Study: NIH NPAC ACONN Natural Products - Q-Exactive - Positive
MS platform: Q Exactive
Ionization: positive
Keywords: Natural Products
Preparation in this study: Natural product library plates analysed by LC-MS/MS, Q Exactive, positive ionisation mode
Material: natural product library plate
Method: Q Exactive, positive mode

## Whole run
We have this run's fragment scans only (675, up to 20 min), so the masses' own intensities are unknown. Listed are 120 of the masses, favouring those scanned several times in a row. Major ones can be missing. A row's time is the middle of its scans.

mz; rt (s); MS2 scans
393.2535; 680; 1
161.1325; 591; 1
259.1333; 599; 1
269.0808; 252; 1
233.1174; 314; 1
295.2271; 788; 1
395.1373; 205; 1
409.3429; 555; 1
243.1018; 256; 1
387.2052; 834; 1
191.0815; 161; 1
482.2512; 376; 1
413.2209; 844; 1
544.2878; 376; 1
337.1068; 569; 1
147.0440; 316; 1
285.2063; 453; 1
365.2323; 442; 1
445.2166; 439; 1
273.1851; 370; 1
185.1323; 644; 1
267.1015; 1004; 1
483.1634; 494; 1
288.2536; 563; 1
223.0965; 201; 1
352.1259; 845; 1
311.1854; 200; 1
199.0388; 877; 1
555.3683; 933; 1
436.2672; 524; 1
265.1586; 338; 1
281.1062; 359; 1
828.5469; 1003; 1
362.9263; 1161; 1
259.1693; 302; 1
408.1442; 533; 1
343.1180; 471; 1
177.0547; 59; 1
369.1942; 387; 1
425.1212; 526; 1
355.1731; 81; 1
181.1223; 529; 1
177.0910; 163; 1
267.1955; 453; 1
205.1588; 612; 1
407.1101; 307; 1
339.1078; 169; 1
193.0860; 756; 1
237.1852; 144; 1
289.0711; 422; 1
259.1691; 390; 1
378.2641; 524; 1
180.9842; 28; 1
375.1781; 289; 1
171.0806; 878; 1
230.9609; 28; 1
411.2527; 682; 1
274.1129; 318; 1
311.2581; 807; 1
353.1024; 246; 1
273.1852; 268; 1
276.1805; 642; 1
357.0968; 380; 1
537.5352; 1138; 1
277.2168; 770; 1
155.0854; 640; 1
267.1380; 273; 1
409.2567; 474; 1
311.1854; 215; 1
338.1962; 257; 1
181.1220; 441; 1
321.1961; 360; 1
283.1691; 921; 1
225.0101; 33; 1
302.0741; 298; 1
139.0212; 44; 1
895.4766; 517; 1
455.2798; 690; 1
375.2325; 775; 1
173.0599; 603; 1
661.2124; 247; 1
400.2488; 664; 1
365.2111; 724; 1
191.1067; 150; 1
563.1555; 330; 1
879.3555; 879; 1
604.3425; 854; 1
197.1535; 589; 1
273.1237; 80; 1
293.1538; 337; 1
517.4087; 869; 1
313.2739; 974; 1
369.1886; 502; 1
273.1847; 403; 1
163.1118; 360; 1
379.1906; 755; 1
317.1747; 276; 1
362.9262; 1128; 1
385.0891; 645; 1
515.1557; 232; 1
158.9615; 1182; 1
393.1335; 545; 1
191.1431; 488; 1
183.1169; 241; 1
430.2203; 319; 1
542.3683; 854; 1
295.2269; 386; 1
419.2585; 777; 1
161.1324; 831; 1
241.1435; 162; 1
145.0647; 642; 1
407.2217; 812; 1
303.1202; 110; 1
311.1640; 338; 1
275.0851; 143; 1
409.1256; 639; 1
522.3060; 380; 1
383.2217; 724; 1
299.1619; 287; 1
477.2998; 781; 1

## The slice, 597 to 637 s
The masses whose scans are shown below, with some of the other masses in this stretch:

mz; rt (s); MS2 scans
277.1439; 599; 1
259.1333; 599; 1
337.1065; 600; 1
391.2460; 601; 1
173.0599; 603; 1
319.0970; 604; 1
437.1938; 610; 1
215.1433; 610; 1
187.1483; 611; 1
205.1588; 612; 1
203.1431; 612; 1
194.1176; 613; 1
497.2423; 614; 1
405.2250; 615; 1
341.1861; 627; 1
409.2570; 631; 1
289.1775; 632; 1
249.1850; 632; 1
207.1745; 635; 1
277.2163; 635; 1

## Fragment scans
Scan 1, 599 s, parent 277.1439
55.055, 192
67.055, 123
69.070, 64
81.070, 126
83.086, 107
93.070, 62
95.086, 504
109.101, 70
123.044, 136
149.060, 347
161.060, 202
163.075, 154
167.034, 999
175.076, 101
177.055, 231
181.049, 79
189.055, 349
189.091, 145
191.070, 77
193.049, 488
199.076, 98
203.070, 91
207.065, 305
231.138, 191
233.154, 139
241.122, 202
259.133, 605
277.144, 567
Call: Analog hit: 6,8-dihydroxy-3-(10-hydroxyundecyl)-3,4-dihydroisochromen-1-one | CC(O)CCCCCCCCCC1Cc2cc(O)cc(O)c2C(=O)O1 | [M+H-H2O]+ | delta -56.0626 | -C4H8. That gives C16H21O4+. The scaffold is a hypothesis.
Peak formulas, by exact mass:
  277.144: C16H21O4+ precursor
  259.133: C16H19O3+ (loss of H2O)
  241.122: C16H17O2+ (loss of 2 H2O)
  231.138: C15H19O2+ (loss of CH2O2)
  207.065: C11H11O4+ (loss of C5H10)
  203.070: C12H11O3+ (loss of C4H10O)
  199.076: C13H11O2+
  193.049: C10H9O4+ (loss of C6H12)
  191.070: C11H11O3+ (loss of C5H10O)
  189.091: C12H13O2+ (loss of C4H8O2)
  189.055: C11H9O3+ (loss of C5H12O)
  181.049: C9H9O4+ (loss of C7H12)
  177.055: C10H9O3+
  175.076: C11H11O2+
  167.034: C8H7O4+
  163.075: C10H11O2+
  161.060: C10H9O2+
  149.060: C9H9O2+
  123.044: C7H7O2+
  109.101: C8H13+
  95.086: C7H11+
  83.086: C6H11+
  81.070: C6H9+
  69.070: C5H9+
  67.055: C5H7+
  55.055: C4H7+

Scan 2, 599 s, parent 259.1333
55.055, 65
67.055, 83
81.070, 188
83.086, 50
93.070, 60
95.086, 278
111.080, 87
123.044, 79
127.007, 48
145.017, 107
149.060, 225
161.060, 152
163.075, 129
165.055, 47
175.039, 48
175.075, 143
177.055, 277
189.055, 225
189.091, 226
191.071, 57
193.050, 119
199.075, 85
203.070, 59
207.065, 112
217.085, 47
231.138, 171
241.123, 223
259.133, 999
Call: Level 3: related to the [M+H-2H2O]+ ion of 6,8-dihydroxy-3-(10-hydroxyundecyl)-3,4-dihydroisochromen-1-one, CC(O)CCCCCCCCCC1Cc2cc(O)cc(O)c2C(=O)O1, with -C4H8 (-56.0626 Da). Ion formula C16H19O3+. The link is tentative.
Peak formulas, by exact mass:
  259.133: C16H19O3+ precursor
  241.123: C16H17O2+ (loss of H2O)
  231.138: C15H19O2+ (loss of CO)
  217.085: C13H13O3+ (loss of C3H6)
  199.075: C13H11O2+ (loss of C3H8O)
  191.071: C11H11O3+ (loss of C5H8)
  189.091: C12H13O2+ (loss of C4H6O)
  189.055: C11H9O3+ (loss of C5H10)
  177.055: C10H9O3+ (loss of C6H10)
  175.075: C11H11O2+ (loss of C5H8O)
  175.039: C10H7O3+ (loss of C6H12)
  165.055: C9H9O3+ (loss of C7H10)
  163.075: C10H11O2+ (loss of C6H8O)
  161.060: C10H9O2+ (loss of C6H10O)
  149.060: C9H9O2+
  123.044: C7H7O2+
  95.086: C7H11+
  93.070: C7H9+
  83.086: C6H11+
  81.070: C6H9+
  67.055: C5H7+
  55.055: C4H7+

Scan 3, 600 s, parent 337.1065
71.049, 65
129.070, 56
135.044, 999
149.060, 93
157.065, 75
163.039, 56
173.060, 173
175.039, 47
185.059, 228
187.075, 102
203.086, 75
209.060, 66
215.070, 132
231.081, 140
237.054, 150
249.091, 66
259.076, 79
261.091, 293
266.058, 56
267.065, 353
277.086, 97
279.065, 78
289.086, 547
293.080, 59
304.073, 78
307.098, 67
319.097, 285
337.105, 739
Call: Neutral formula C20H18O6 ([M+H-H2O]+); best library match Sesamin, SMILES c1cc2c(cc1C1OCC3C(c4ccc5c(c4)OCO5)OCC13)OCO2. Belongs to Lignans, neolignans and related compounds > Furanoid lignans.
Peak formulas, by exact mass:
  337.105: C20H17O5+ precursor
  319.097: C20H15O4+ (loss of H2O)
  293.080: C18H13O4+ (loss of C2H4O)
  289.086: C19H13O3+ (loss of CH4O2)
  279.065: C17H11O4+ (loss of C3H6O)
  277.086: C18H13O3+ (loss of C2H4O2)
  267.065: C16H11O4+ (loss of C4H6O)
  261.091: C18H13O2+ (loss of C2H4O3)
  259.076: C18H11O2+ (loss of C2H6O3)
  249.091: C17H13O2+ (loss of C3H4O3)
  237.054: C15H9O3+
  231.081: C17H11O+
  215.070: C13H11O3+
  209.060: C14H9O2+
  203.086: C16H11+
  187.075: C12H11O2+
  185.059: C12H9O2+
  175.039: C10H7O3+
  173.060: C11H9O2+
  163.039: C9H7O3+
  157.065: C11H9O+
  149.060: C9H9O2+
  135.044: C8H7O2+
  129.070: C10H9+
  71.049: C4H7O+

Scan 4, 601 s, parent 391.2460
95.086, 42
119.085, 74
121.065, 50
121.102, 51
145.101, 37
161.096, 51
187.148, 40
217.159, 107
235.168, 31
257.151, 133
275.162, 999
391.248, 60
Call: [M+Na]+ of C21H36O5; best candidate, uncertain: CCCCCC(=O)OC1C=C(CO)C(O)(CO)C2(C)CCCC(C)(C)C12.
Peak formulas, by exact mass:
  391.248: C21H36NaO5+ precursor
  275.162: C15H24NaO3+
  257.151: C15H22NaO2+
  217.159: C15H21O+
  161.096: C11H13O+
  121.102: C9H13+
  121.065: C8H9O+
  119.085: C9H11+
  95.086: C7H11+
Chance of each structure for C21H36O5 [M+Na]+:
  CCCCCC(=O)OC1C=C(CO)C(O)(CO)C2(C)CCCC(C)(C)C12, p=0.61
  CCCCCC(=O)OC1C=C(C)C(O)(CO)C2(C)C(O)CCC(C)(C)C12 (in silico), p=0.04
  something else, p=0.35

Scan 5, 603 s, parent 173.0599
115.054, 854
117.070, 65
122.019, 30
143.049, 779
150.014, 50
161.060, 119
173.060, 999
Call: Composition C11H9O2+; not identified further.
Peak formulas, by exact mass:
  173.060: C11H9O2+ precursor
  143.049: C10H7O+ (loss of CH2O)
  117.070: C9H9+ (loss of C2O2)
  115.054: C9H7+ (loss of C2H2O2)

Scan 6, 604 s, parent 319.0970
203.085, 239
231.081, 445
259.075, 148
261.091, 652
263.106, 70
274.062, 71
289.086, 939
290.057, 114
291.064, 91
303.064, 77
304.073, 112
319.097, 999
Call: Appears at about the same time as scan 3, and together they fit one molecule, C20H18O6, as [M+H-H2O]+ there and [M+H-2H2O]+ here. That would make the ion C20H15O4+.
Peak formulas, by exact mass:
  319.097: C20H15O4+ precursor
  304.073: C19H12O4+•
  303.064: C19H11O4+ (loss of CH4)
  291.064: C18H11O4+ (loss of C2H4)
  290.057: C18H10O4+•
  289.086: C19H13O3+ (loss of CH2O)
  263.106: C18H15O2+ (loss of C2O2)
  261.091: C18H13O2+ (loss of C2H2O2)
  259.075: C18H11O2+ (loss of C2H4O2)
  231.081: C17H11O+ (loss of C3H4O3)
  203.085: C16H11+

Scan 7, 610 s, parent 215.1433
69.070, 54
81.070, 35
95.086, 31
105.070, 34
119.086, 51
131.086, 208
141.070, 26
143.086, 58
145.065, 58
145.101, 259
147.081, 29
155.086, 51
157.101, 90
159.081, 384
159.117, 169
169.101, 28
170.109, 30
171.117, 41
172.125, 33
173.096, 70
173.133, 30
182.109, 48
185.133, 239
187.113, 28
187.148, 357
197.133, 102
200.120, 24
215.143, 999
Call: Composition C15H19O+; not identified further.
Peak formulas, by exact mass:
  215.143: C15H19O+ precursor
  197.133: C15H17+ (loss of H2O)
  187.148: C14H19+ (loss of CO)
  187.113: C13H15O+ (loss of C2H4)
  185.133: C14H17+ (loss of CH2O)
  182.109: C14H14+•
  173.133: C13H17+ (loss of C2H2O)
  173.096: C12H13O+ (loss of C3H6)
  171.117: C13H15+ (loss of C2H4O)
  169.101: C13H13+ (loss of C2H6O)
  159.117: C12H15+ (loss of C3H4O)
  159.081: C11H11O+ (loss of C4H8)
  157.101: C12H13+ (loss of C3H6O)
  155.086: C12H11+ (loss of C3H8O)
  147.081: C10H11O+ (loss of C5H8)
  145.101: C11H13+ (loss of C4H6O)
  145.065: C10H9O+ (loss of C5H10)
  143.086: C11H11+ (loss of C4H8O)
  141.070: C11H9+ (loss of C4H10O)
  131.086: C10H11+ (loss of C5H8O)
  119.086: C9H11+ (loss of C6H8O)
  105.070: C8H9+
  95.086: C7H11+
  81.070: C6H9+
  69.070: C5H9+

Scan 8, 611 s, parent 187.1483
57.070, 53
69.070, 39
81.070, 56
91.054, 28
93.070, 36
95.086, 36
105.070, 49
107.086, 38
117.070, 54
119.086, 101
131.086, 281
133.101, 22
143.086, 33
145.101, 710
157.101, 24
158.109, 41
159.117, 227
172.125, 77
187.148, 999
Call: Composition C14H19+; not identified further.
Peak formulas, by exact mass:
  187.148: C14H19+ precursor
  172.125: C13H16+•
  159.117: C12H15+ (loss of C2H4)
  145.101: C11H13+ (loss of C3H6)
  143.086: C11H11+ (loss of C3H8)
  131.086: C10H11+ (loss of C4H8)
  119.086: C9H11+ (loss of C5H8)
  117.070: C9H9+ (loss of C5H10)
  107.086: C8H11+ (loss of C6H8)
  105.070: C8H9+ (loss of C6H10)
  95.086: C7H11+ (loss of C7H8)
  93.070: C7H9+ (loss of C7H10)
  91.054: C7H7+ (loss of C7H12)
  81.070: C6H9+
  69.070: C5H9+
  57.070: C4H9+

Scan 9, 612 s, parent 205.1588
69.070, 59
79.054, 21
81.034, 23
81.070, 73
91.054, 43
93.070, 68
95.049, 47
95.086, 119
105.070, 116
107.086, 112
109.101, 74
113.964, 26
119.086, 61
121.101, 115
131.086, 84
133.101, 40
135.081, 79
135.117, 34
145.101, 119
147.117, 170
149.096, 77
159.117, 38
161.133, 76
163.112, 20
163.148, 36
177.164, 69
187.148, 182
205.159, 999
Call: Composition C14H21O+; not identified further.
Peak formulas, by exact mass:
  205.159: C14H21O+ precursor
  187.148: C14H19+ (loss of H2O)
  177.164: C13H21+ (loss of CO)
  163.148: C12H19+ (loss of C2H2O)
  163.112: C11H15O+ (loss of C3H6)
  161.133: C12H17+ (loss of C2H4O)
  159.117: C12H15+ (loss of C2H6O)
  149.096: C10H13O+ (loss of C4H8)
  147.117: C11H15+ (loss of C3H6O)
  145.101: C11H13+ (loss of C3H8O)
  135.117: C10H15+ (loss of C4H6O)
  135.081: C9H11O+ (loss of C5H10)
  133.101: C10H13+ (loss of C4H8O)
  131.086: C10H11+ (loss of C4H10O)
  121.101: C9H13+ (loss of C5H8O)
  119.086: C9H11+ (loss of C5H10O)
  109.101: C8H13+ (loss of C6H8O)
  107.086: C8H11+ (loss of C6H10O)
  105.070: C8H9+
  95.086: C7H11+
  95.049: C6H7O+
  93.070: C7H9+
  91.054: C7H7+
  81.070: C6H9+
  81.034: C5H5O+
  79.054: C6H7+
  69.070: C5H9+

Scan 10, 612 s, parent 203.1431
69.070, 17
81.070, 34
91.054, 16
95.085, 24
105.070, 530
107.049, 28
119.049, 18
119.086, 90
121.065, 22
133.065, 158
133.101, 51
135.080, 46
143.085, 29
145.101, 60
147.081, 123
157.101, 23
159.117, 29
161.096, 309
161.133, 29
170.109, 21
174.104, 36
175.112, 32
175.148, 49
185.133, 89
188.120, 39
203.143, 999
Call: Composition C14H19O+; not identified further.
Peak formulas, by exact mass:
  203.143: C14H19O+ precursor
  185.133: C14H17+ (loss of H2O)
  175.148: C13H19+ (loss of CO)
  175.112: C12H15O+ (loss of C2H4)
  161.133: C12H17+ (loss of C2H2O)
  161.096: C11H13O+ (loss of C3H6)
  159.117: C12H15+ (loss of C2H4O)
  157.101: C12H13+ (loss of C2H6O)
  147.081: C10H11O+ (loss of C4H8)
  145.101: C11H13+ (loss of C3H6O)
  143.085: C11H11+ (loss of C3H8O)
  135.080: C9H11O+ (loss of C5H8)
  133.101: C10H13+ (loss of C4H6O)
  133.065: C9H9O+ (loss of C5H10)
  121.065: C8H9O+ (loss of C6H10)
  119.086: C9H11+ (loss of C5H8O)
  107.049: C7H7O+ (loss of C7H12)
  105.070: C8H9+ (loss of C6H10O)
  95.085: C7H11+
  81.070: C6H9+

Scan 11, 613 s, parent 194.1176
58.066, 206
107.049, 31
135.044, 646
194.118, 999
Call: [M]+ of C11H16NO2; best candidate, uncertain: (4-carboxyphenyl)methyl-trimethylazanium, C[N+](C)(C)Cc1ccc(C(=O)O)cc1.
Peak formulas, by exact mass:
  194.118: C11H16NO2+ precursor
  135.044: C8H7O2+ (loss of C3H9N)
  107.049: C7H7O+ (loss of C4H9NO)
  58.066: C3H8N+
Chance of each structure for C11H16NO2 [M]+:
  (4-carboxyphenyl)methyl-trimethylazanium, C[N+](C)(C)Cc1ccc(C(=O)O)cc1, p=0.58
  (3-carboxyphenyl)methyl-trimethylazanium, C[N+](C)(C)Cc1cccc(C(=O)O)c1, p=0.06
  something else, p=0.36

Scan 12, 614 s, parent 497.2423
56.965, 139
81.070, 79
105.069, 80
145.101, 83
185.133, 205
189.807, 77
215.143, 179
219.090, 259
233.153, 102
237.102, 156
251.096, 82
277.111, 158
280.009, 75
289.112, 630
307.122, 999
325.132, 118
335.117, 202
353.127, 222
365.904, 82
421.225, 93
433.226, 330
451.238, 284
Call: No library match. Tentative formulas, best first: C23H37N4O6S+, score 0.13. Precursor loses CH2O2 to 451.238, CH2O2 + H2O to 433.226. Small ions: 145.101 C11H13+, 105.069 C8H9+, 81.070 C6H9+.

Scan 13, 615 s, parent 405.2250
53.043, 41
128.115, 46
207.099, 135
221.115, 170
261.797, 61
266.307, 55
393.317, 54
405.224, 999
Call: Tentative composition C21H34NaO6+.
Peak formulas, by exact mass:
  405.224: C21H34NaO6+ precursor
  221.115: C11H18NaO3+
  207.099: C10H16NaO3+
Chance of each structure for C21H34O6 [M+Na]+:
  Dimeric dinactin, CCC1CC2CCC(O2)C(C)C(=O)OC(C)CC2CCC(O2)C(C)C(=O)O1, p=0.42
  something else, p=0.58

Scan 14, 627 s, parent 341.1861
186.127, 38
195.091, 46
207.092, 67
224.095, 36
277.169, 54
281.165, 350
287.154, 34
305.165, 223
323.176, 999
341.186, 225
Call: C20H25N2O3+; most likely C20H24N2O3 as [M+H]+. No structure assigned.
Peak formulas, by exact mass:
  341.186: C20H25N2O3+ precursor
  323.176: C20H23N2O2+ (loss of H2O)
  305.165: C20H21N2O+ (loss of 2 H2O)
  281.165: C18H21N2O+ (loss of C2H4O2)
  277.169: C19H21N2+ (loss of CH2O2 + H2O)
  207.092: C14H11N2+
  195.091: C13H11N2+

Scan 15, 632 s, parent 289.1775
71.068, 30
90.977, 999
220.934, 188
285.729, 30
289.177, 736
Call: Tentative composition C16H26NaO3+. Another ion of the same compound would help confirm this. Much of the strong signal is not assigned to this ion.

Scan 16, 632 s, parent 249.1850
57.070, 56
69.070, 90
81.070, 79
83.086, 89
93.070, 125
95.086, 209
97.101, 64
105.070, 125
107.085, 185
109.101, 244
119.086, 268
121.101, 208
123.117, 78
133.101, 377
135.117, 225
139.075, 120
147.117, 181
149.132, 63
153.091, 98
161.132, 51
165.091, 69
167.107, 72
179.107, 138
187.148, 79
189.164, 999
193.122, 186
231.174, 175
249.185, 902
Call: Composition C16H25O2+; not identified further.
Peak formulas, by exact mass:
  249.185: C16H25O2+ precursor
  231.174: C16H23O+ (loss of H2O)
  193.122: C12H17O2+ (loss of C4H8)
  189.164: C14H21+ (loss of C2H4O2)
  187.148: C14H19+ (loss of C2H6O2)
  179.107: C11H15O2+ (loss of C5H10)
  167.107: C10H15O2+ (loss of C6H10)
  165.091: C10H13O2+ (loss of C6H12)
  161.132: C12H17+ (loss of C4H8O2)
  153.091: C9H13O2+ (loss of C7H12)
  149.132: C11H17+
  147.117: C11H15+
  139.075: C8H11O2+
  135.117: C10H15+
  133.101: C10H13+
  123.117: C9H15+
  121.101: C9H13+
  119.086: C9H11+
  109.101: C8H13+
  107.085: C8H11+
  105.070: C8H9+
  97.101: C7H13+
  95.086: C7H11+
  93.070: C7H9+
  83.086: C6H11+
  81.070: C6H9+
  69.070: C5H9+
  57.070: C4H9+

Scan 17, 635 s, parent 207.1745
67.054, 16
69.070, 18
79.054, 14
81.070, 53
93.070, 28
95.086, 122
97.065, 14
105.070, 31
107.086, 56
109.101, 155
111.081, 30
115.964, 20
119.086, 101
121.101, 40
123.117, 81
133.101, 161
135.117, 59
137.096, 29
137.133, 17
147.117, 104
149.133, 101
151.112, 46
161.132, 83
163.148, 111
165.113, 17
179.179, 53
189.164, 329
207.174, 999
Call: Composition C14H23O+; not identified further.
Peak formulas, by exact mass:
  207.174: C14H23O+ precursor
  189.164: C14H21+ (loss of H2O)
  179.179: C13H23+ (loss of CO)
  163.148: C12H19+ (loss of C2H4O)
  161.132: C12H17+ (loss of C2H6O)
  151.112: C10H15O+ (loss of C4H8)
  149.133: C11H17+ (loss of C3H6O)
  147.117: C11H15+ (loss of C3H8O)
  137.133: C10H17+ (loss of C4H6O)
  137.096: C9H13O+ (loss of C5H10)
  135.117: C10H15+ (loss of C4H8O)
  133.101: C10H13+ (loss of C4H10O)
  123.117: C9H15+ (loss of C5H8O)
  121.101: C9H13+ (loss of C5H10O)
  119.086: C9H11+ (loss of C5H12O)
  111.081: C7H11O+ (loss of C7H12)
  109.101: C8H13+ (loss of C6H10O)
  107.086: C8H11+
  105.070: C8H9+
  97.065: C6H9O+
  95.086: C7H11+
  93.070: C7H9+
  81.070: C6H9+
  79.054: C6H7+
  69.070: C5H9+
  67.054: C5H7+

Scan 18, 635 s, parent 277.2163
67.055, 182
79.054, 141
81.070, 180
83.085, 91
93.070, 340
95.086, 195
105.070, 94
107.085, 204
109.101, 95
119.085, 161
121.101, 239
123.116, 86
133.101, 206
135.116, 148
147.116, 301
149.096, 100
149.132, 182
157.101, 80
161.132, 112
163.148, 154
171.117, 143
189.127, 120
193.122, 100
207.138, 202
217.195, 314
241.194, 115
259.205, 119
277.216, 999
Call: Composition C18H29O2+; not identified further. Likely class: Fatty Acyls.
Peak formulas, by exact mass:
  277.216: C18H29O2+ precursor
  217.195: C16H25+ (loss of C2H4O2)
  207.138: C13H19O2+ (loss of C5H10)
  193.122: C12H17O2+ (loss of C6H12)
  189.127: C13H17O+ (loss of C5H12O)
  163.148: C12H19+
  161.132: C12H17+
  149.132: C11H17+
  149.096: C10H13O+
  147.116: C11H15+
  135.116: C10H15+
  133.101: C10H13+
  123.116: C9H15+
  121.101: C9H13+
  119.085: C9H11+
  109.101: C8H13+
  107.085: C8H11+
  105.070: C8H9+
  95.086: C7H11+
  93.070: C7H9+
  83.085: C6H11+
  81.070: C6H9+
  79.054: C6H7+
  67.055: C5H7+

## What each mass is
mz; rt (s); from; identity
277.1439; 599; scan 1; C16H21O4+
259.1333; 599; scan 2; C16H19O3+
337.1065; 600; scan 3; putatively Sesamin, C20H18O6 [M+H-H2O]+
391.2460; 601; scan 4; tentatively CCCCCC(=O)OC1C=C(CO)C(O)(CO)C2(C)CCCC(C)(C)C12, C21H36O5 [M+Na]+
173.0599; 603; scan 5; C11H9O2+
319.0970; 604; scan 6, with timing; probably [M+H-2H2O]+ of the molecule that gives 337.1065 (putatively Sesamin)
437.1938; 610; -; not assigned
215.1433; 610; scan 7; C15H19O+
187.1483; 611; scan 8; C14H19+
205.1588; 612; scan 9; C14H21O+
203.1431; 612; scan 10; C14H19O+
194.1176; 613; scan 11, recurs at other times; tentatively (4-carboxyphenyl)methyl-trimethylazanium, C11H16NO2 [M]+, usually a lab contaminant (perhaps background, or a peak's tail)
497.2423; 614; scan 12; not assigned
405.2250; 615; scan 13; tentatively C21H34NaO6+
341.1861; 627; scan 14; probably C20H24N2O3 [M+H]+
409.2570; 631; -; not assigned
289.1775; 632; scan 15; tentatively C16H26NaO3+ (the spectrum may be mixed)
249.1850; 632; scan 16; C16H25O2+
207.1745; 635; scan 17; C14H23O+
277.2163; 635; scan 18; C18H29O2+

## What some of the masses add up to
- At 600 s, 2 masses probably come from one molecule, putatively Sesamin (C20H18O6): 337.1065 [M+H-H2O]+ and 319.0970 [M+H-2H2O]+.